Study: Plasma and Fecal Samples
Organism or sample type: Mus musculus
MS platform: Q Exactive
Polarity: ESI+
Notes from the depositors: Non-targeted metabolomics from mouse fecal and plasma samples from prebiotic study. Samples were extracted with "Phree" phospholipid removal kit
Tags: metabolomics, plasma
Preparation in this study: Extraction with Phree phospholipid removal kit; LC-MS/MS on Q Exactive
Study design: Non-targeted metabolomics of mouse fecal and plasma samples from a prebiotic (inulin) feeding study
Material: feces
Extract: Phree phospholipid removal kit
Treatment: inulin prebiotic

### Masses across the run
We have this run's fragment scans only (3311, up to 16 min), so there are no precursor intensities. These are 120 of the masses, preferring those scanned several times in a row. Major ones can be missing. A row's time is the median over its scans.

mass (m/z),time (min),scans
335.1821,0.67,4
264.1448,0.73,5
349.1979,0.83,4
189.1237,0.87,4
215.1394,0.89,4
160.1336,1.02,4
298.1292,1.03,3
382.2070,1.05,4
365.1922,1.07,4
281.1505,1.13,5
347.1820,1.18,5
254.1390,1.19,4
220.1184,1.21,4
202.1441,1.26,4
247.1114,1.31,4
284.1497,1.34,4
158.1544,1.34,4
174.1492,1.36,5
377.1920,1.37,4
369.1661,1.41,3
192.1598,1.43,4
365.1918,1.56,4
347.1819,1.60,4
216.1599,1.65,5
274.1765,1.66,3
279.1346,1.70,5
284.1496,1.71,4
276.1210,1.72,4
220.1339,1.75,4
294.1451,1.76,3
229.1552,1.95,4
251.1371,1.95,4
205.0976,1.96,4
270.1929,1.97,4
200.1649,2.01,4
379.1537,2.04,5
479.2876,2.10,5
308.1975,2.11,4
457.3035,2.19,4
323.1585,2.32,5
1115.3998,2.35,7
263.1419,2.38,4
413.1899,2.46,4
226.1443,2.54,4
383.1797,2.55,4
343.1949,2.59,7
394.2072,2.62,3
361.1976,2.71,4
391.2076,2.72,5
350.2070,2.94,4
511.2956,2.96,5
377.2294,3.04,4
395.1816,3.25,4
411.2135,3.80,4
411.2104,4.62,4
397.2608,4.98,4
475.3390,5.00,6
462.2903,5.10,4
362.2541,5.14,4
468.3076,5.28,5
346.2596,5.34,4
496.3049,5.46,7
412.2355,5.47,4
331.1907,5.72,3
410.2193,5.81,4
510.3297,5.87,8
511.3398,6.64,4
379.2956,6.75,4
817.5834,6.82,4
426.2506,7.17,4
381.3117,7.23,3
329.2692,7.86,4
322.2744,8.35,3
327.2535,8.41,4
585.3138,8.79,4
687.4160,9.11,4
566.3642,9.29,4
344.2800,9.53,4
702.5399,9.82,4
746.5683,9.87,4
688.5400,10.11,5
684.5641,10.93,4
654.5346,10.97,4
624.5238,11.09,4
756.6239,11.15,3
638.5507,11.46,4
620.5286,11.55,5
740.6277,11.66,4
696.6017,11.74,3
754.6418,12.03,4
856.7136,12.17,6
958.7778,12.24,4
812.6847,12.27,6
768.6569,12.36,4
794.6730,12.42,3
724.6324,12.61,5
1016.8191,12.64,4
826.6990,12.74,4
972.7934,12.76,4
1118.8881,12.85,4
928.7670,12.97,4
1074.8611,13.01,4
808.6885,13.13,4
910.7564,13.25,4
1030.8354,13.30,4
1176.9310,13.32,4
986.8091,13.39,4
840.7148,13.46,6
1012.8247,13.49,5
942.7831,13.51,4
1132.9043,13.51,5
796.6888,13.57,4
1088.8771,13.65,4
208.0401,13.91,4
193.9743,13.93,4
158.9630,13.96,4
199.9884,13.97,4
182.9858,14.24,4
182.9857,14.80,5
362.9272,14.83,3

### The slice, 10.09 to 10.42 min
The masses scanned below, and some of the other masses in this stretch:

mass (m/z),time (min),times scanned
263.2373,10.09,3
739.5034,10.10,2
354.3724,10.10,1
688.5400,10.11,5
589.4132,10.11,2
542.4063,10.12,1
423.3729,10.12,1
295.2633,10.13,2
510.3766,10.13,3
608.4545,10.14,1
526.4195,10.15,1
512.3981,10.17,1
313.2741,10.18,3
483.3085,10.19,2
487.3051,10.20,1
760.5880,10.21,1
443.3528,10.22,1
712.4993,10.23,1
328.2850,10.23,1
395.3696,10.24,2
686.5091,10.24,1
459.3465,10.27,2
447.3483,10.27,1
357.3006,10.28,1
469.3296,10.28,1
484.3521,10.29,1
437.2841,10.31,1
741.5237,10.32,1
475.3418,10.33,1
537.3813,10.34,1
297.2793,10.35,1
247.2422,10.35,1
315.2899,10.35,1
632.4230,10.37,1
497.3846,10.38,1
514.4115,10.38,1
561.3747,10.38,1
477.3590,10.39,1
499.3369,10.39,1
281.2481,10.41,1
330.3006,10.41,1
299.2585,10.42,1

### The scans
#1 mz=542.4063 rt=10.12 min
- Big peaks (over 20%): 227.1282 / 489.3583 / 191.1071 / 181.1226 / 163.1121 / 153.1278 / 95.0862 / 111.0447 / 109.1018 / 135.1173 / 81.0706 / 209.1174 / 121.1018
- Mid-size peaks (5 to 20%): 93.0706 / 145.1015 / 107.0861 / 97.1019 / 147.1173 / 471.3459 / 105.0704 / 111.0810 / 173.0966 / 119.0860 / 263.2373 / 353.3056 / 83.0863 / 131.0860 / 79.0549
Likely formula C30H52O7 ([M+NH4]+, ion C30H56NO7+).
Peak assignments:
489.3583 C30H49O5+ (2 H2O + NH3 lost)
353.3056 C22H41O3+
263.2373 C18H31O+
227.1282 C12H19O4+
209.1174 C12H17O3+
191.1071 C12H15O2+
181.1226 C11H17O2+
173.0966 C12H13O+
163.1121 C11H15O+
153.1278 C10H17O+
147.1173 C11H15+
145.1015 C11H13+
135.1173 C10H15+
131.0860 C10H11+
121.1018 C9H13+
119.0860 C9H11+
111.0810 C7H11O+
111.0447 C6H7O2+
109.1018 C8H13+
107.0861 C8H11+
105.0704 C8H9+
97.1019 C7H13+
95.0862 C7H11+
93.0706 C7H9+
83.0863 C6H11+
81.0706 C6H9+
79.0549 C6H7+

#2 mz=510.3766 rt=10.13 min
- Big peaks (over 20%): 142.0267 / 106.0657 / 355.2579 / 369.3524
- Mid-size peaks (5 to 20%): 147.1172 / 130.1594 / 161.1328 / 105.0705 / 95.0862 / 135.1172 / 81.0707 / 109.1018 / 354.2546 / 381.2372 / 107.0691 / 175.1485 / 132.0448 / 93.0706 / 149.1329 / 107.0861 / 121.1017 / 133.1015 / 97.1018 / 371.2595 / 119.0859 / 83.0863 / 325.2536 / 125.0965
Fragments with one fitting formula: 161.1328 C12H17+, 149.1329 C11H17+, 147.1172 C11H15+, 135.1172 C10H15+, 133.1015 C10H13+, 130.1594 C8H20N+, 125.0965 C8H13O+, 121.1017 C9H13+, 119.0859 C9H11+, 109.1018 C8H13+, 107.0861 C8H11+, 106.0657 C7H8N+, 105.0705 C8H9+, 97.1018 C7H13+, 95.0862 C7H11+, 93.0706 C7H9+, 83.0863 C6H11+, 81.0707 C6H9+.

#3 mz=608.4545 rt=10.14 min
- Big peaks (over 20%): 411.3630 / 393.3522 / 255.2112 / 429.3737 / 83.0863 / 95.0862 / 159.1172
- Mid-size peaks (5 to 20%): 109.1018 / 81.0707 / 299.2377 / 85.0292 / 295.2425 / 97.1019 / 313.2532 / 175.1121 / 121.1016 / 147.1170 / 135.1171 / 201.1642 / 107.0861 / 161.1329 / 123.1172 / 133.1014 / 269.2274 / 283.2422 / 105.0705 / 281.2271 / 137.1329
Likely formula C35H58O7 ([M+NH4]+, ion C35H62NO7+). Likely class: Steroids and steroid derivatives.
Peak assignments:
429.3737 C29H49O2+
411.3630 C29H47O+
313.2532 C22H33O+
299.2377 C21H31O+
295.2425 C22H31+
283.2422 C21H31+
281.2271 C21H29+
269.2274 C20H29+
255.2112 C19H27+
201.1642 C15H21+
175.1121 C12H15O+
161.1329 C12H17+
159.1172 C12H15+
147.1170 C11H15+
137.1329 C10H17+
135.1171 C10H15+
133.1014 C10H13+
123.1172 C9H15+
121.1016 C9H13+
109.1018 C8H13+
107.0861 C8H11+
105.0705 C8H9+
97.1019 C7H13+
95.0862 C7H11+
85.0292 C4H5O2+
83.0863 C6H11+
81.0707 C6H9+

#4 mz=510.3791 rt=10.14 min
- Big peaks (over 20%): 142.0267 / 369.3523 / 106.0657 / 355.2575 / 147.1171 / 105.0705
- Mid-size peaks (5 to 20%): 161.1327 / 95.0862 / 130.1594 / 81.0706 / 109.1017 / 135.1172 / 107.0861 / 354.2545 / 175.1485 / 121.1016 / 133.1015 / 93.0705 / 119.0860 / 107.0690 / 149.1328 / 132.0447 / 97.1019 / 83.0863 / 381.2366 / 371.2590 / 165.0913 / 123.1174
Fragments with one fitting formula: 161.1327 C12H17+, 149.1328 C11H17+, 147.1171 C11H15+, 135.1172 C10H15+, 133.1015 C10H13+, 130.1594 C8H20N+, 123.1174 C9H15+, 121.1016 C9H13+, 119.0860 C9H11+, 109.1017 C8H13+, 107.0861 C8H11+, 106.0657 C7H8N+, 105.0705 C8H9+, 97.1019 C7H13+, 95.0862 C7H11+, 93.0705 C7H9+, 83.0863 C6H11+, 81.0706 C6H9+.

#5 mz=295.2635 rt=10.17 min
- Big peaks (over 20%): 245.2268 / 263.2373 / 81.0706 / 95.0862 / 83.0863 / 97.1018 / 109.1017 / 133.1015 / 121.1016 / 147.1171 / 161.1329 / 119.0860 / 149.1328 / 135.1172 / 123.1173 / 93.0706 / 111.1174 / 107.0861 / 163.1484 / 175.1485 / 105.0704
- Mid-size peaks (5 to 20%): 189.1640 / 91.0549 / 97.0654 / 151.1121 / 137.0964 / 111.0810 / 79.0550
A weak lead: FA 18:1;O methyl ester, C19H36O3, [M+H-H2O]+.
Peak assignments:
263.2373 C18H31O+ (CH4O lost)
245.2268 C18H29+
163.1484 C12H19+
161.1329 C12H17+
151.1121 C10H15O+
149.1328 C11H17+
147.1171 C11H15+
137.0964 C9H13O+
135.1172 C10H15+
133.1015 C10H13+
123.1173 C9H15+
121.1016 C9H13+
119.0860 C9H11+
111.1174 C8H15+
111.0810 C7H11O+
109.1017 C8H13+
107.0861 C8H11+
105.0704 C8H9+
97.1018 C7H13+
97.0654 C6H9O+
95.0862 C7H11+
93.0706 C7H9+
91.0549 C7H7+
83.0863 C6H11+
81.0706 C6H9+
79.0550 C6H7+

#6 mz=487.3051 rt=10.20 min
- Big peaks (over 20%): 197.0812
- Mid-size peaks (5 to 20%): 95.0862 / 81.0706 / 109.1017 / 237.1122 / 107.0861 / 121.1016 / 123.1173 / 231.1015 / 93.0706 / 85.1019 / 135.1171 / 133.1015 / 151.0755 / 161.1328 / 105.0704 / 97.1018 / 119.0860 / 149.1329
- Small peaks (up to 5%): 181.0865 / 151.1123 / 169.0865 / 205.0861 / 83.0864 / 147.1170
The ion is C29H43O6+. Likely class: Prenol lipids.
Peak assignments:
237.1122 C13H17O4+
231.1015 C14H15O3+
205.0861 C12H13O3+
197.0812 C10H13O4+
181.0865 C10H13O3+
169.0865 C9H13O3+
161.1328 C12H17+
151.1123 C10H15O+
151.0755 C9H11O2+
149.1329 C11H17+
147.1170 C11H15+
135.1171 C10H15+
133.1015 C10H13+
123.1173 C9H15+
121.1016 C9H13+
119.0860 C9H11+
109.1017 C8H13+
107.0861 C8H11+
105.0704 C8H9+
97.1018 C7H13+
95.0862 C7H11+
93.0706 C7H9+
85.1019 C6H13+
83.0864 C6H11+
81.0706 C6H9+

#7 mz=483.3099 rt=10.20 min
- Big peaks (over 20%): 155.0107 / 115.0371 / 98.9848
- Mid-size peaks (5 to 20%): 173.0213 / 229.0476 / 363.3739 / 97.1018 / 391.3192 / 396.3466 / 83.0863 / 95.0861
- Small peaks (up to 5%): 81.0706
A weak lead: LPG O-17:1, C23H47O8P, [M+H]+.
Peak assignments:
229.0476 C6H14O7P+
173.0213 C3H10O6P+
155.0107 C3H8O5P+
98.9848 H4O4P+
97.1018 C7H13+
95.0861 C7H11+
83.0863 C6H11+
81.0706 C6H9+

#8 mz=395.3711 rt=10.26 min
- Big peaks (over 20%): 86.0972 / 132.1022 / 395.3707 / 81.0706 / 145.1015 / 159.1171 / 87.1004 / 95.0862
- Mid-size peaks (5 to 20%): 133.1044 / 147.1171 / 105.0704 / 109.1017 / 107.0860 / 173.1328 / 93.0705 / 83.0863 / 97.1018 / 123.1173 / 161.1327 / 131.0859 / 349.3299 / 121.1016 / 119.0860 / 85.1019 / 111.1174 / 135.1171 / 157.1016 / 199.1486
Fragments with one fitting formula: 173.1328 C13H17+, 161.1327 C12H17+, 159.1171 C12H15+, 157.1016 C12H13+, 147.1171 C11H15+, 145.1015 C11H13+, 135.1171 C10H15+, 132.1022 C6H14NO2+, 131.0859 C10H11+, 123.1173 C9H15+, 121.1016 C9H13+, 119.0860 C9H11+, 111.1174 C8H15+, 109.1017 C8H13+, 107.0860 C8H11+, 105.0704 C8H9+, 97.1018 C7H13+, 95.0862 C7H11+, 93.0705 C7H9+, 86.0972 C5H12N+, 85.1019 C6H13+, 83.0863 C6H11+, 81.0706 C6H9+. Possible markers: 86.0972 (leucine or isoleucine immonium).

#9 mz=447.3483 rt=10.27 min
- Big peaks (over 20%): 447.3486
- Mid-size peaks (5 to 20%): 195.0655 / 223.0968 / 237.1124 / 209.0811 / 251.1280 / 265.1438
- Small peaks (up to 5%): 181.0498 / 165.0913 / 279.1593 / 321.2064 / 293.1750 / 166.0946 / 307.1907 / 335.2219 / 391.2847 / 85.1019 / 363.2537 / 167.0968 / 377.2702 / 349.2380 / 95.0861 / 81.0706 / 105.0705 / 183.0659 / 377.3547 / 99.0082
Tentative composition C28H47O4+.
Peak assignments:
447.3486 precursor
391.2847 C24H39O4+ (C4H8 lost)
377.2702 C23H37O4+ (C5H10 lost)
363.2537 C22H35O4+ (C6H12 lost)
349.2380 C21H33O4+ (C7H14 lost)
335.2219 C20H31O4+
321.2064 C19H29O4+
307.1907 C18H27O4+
293.1750 C17H25O4+
279.1593 C16H23O4+
265.1438 C15H21O4+
251.1280 C14H19O4+
237.1124 C13H17O4+
223.0968 C12H15O4+
209.0811 C11H13O4+
195.0655 C10H11O4+
183.0659 C9H11O4+
181.0498 C9H9O4+
165.0913 C10H13O2+
105.0705 C8H9+
99.0082 C4H3O3+
95.0861 C7H11+
85.1019 C6H13+
81.0706 C6H9+

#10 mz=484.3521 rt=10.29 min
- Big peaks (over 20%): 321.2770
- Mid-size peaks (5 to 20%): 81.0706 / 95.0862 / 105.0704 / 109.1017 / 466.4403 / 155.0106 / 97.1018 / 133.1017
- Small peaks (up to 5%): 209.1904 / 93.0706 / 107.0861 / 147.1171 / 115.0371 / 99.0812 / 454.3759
Fragments with one fitting formula: 133.1017 C10H13+, 109.1017 C8H13+, 105.0704 C8H9+, 97.1018 C7H13+, 95.0862 C7H11+, 81.0706 C6H9+.

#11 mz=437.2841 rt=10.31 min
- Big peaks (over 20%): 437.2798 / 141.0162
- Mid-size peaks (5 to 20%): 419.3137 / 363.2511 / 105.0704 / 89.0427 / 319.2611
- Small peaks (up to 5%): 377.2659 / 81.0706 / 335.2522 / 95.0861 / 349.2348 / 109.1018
Fragments with one fitting formula: 105.0704 C8H9+, 95.0861 C7H11+, 81.0706 C6H9+.

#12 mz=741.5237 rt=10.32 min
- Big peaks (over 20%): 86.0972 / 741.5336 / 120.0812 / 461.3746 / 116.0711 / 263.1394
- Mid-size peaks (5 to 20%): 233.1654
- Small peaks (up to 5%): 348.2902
Fragments with one fitting formula: 120.0812 C8H10N+, 116.0711 C5H10NO2+, 86.0972 C5H12N+. Possible markers: 120.0812 (phenylalanine immonium), 86.0972 (leucine or isoleucine immonium).

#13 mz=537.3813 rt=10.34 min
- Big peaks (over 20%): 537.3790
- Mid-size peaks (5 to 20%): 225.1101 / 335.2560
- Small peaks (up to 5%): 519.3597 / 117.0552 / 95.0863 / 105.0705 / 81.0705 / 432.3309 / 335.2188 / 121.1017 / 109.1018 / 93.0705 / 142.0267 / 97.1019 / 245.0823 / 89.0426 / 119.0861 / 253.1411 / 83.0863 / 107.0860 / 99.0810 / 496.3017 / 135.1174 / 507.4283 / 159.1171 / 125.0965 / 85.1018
Fragments with one fitting formula: 159.1171 C12H15+, 135.1174 C10H15+, 125.0965 C8H13O+, 121.1017 C9H13+, 119.0861 C9H11+, 117.0552 C5H9O3+, 109.1018 C8H13+, 107.0860 C8H11+, 105.0705 C8H9+, 99.0810 C6H11O+, 97.1019 C7H13+, 95.0863 C7H11+, 93.0705 C7H9+, 85.1018 C6H13+, 83.0863 C6H11+, 81.0705 C6H9+.

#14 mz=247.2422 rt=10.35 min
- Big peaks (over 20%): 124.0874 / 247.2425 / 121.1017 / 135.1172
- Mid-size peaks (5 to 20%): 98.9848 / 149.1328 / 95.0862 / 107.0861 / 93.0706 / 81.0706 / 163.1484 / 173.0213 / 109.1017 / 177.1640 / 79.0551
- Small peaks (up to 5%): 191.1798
The ion is C18H31+.
Peak assignments:
247.2425 precursor
191.1798 C14H23+ (C4H8 lost)
177.1640 C13H21+ (C5H10 lost)
163.1484 C12H19+ (C6H12 lost)
149.1328 C11H17+ (C7H14 lost)
135.1172 C10H15+
121.1017 C9H13+
109.1017 C8H13+
107.0861 C8H11+
95.0862 C7H11+
93.0706 C7H9+
81.0706 C6H9+
79.0551 C6H7+
Candidates, with the chance of each:
octadeca-7,9,12-trien-6-ol, CCCCCC=CCC=CC=CC(O)CCCCC as [M+H-H2O]+ 0.16
octadeca-9,12,15-trien-8-ol, CCC=CCC=CCC=CC(O)CCCCCCC as [M+H-H2O]+ 0.08
octadeca-3,6,9,12-tetraene, CCC=CCC=CCC=CCC=CCCCCC as [M+H]+ 0.06
other 0.70

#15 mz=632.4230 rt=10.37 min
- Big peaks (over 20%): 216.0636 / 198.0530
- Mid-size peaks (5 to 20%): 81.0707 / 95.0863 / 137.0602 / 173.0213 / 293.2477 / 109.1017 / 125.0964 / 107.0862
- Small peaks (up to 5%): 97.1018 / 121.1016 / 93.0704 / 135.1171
Fragments with one fitting formula: 125.0964 C8H13O+, 109.1017 C8H13+, 107.0862 C8H11+, 95.0863 C7H11+, 81.0707 C6H9+.

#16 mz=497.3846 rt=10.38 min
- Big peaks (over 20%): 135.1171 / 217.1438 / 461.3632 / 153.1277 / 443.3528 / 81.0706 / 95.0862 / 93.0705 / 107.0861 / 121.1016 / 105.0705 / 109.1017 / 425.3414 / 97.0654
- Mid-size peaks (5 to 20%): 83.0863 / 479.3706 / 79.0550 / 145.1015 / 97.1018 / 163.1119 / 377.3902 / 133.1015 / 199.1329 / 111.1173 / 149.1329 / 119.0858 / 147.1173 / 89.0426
Tentative composition C29H53O6+.
Peak assignments:
461.3632 C29H49O4+ (2 H2O lost)
443.3528 C29H47O3+ (3 H2O lost)
425.3414 C29H45O2+
217.1438 C11H21O4+
199.1329 C11H19O3+
163.1119 C11H15O+
153.1277 C10H17O+
149.1329 C11H17+
147.1173 C11H15+
145.1015 C11H13+
135.1171 C10H15+
133.1015 C10H13+
121.1016 C9H13+
119.0858 C9H11+
111.1173 C8H15+
109.1017 C8H13+
107.0861 C8H11+
105.0705 C8H9+
97.1018 C7H13+
97.0654 C6H9O+
95.0862 C7H11+
93.0705 C7H9+
83.0863 C6H11+
81.0706 C6H9+
79.0550 C6H7+

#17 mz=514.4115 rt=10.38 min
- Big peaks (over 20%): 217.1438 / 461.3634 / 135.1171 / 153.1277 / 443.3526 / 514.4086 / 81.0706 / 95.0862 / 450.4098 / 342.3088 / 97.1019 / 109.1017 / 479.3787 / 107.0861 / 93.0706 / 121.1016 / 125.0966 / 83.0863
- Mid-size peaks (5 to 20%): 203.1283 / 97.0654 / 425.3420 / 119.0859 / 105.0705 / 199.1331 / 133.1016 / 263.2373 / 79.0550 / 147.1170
Tentative composition C29H56NO6+.
Peak assignments:
514.4086 precursor
461.3634 C29H49O4+ (2 H2O + NH3 lost)
443.3526 C29H47O3+
425.3420 C29H45O2+
263.2373 C18H31O+
217.1438 C11H21O4+
203.1283 C10H19O4+
199.1331 C11H19O3+
153.1277 C10H17O+
147.1170 C11H15+
135.1171 C10H15+
133.1016 C10H13+
125.0966 C8H13O+
121.1016 C9H13+
119.0859 C9H11+
109.1017 C8H13+
107.0861 C8H11+
105.0705 C8H9+
97.1019 C7H13+
97.0654 C6H9O+
95.0862 C7H11+
93.0706 C7H9+
83.0863 C6H11+
81.0706 C6H9+
79.0550 C6H7+

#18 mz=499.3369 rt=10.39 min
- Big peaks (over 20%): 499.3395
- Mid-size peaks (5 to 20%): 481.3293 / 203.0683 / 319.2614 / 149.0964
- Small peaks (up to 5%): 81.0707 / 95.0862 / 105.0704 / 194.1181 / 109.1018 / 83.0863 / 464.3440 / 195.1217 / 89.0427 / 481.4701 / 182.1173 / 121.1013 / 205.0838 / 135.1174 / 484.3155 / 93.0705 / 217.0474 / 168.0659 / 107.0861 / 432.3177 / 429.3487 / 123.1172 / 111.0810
Fragments with one fitting formula: 135.1174 C10H15+, 123.1172 C9H15+, 121.1013 C9H13+, 111.0810 C7H11O+, 109.1018 C8H13+, 107.0861 C8H11+, 105.0704 C8H9+, 95.0862 C7H11+, 93.0705 C7H9+, 83.0863 C6H11+, 81.0707 C6H9+.

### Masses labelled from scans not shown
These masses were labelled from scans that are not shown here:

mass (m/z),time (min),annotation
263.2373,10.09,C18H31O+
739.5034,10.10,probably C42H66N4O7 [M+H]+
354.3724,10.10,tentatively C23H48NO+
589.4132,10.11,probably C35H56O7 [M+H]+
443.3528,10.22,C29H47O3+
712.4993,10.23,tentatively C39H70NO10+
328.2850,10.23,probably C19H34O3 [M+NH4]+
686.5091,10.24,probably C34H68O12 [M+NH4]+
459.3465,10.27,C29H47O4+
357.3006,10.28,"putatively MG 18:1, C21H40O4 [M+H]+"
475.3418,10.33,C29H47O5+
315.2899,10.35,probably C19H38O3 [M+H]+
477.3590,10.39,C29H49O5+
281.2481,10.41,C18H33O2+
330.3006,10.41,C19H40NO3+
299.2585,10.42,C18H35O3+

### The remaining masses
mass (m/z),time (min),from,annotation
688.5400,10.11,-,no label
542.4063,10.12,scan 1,probably C30H52O7 [M+NH4]+
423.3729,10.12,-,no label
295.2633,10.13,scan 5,"tentatively FA 18:1;O methyl ester, C19H36O3 [M+H-H2O]+"
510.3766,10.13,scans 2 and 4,no label
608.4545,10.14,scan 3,probably C35H58O7 [M+NH4]+
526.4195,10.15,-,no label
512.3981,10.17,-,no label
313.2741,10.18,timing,probably [M+H]+ of the molecule that gives 295.2633 (tentatively FA 18:1;O methyl ester)
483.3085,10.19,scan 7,"tentatively LPG O-17:1, C23H47O8P [M+H]+"
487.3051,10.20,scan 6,C29H43O6+
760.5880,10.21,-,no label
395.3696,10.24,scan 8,no label
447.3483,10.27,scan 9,tentatively C28H47O4+
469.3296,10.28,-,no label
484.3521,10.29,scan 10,no label
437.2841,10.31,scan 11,no label
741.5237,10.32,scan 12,no label
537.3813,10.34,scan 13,no label
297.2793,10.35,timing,probably [M+H-H2O]+ of the molecule that gives 315.2899 (C19H38O3)
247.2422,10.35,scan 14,C18H31+
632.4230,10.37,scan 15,no label
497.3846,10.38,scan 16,tentatively C29H53O6+
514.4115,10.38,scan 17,tentatively C29H56NO6+
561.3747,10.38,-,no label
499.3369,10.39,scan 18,no label

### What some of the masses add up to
- At 10.13 min, 2 masses probably come from one molecule, tentatively FA 18:1;O methyl ester (C19H36O3): 295.2633 [M+H-H2O]+ and 313.2741 [M+H]+.
- At 10.35 min, 2 masses probably come from one molecule, C19H38O3: 315.2899 [M+H]+ and 297.2793 [M+H-H2O]+.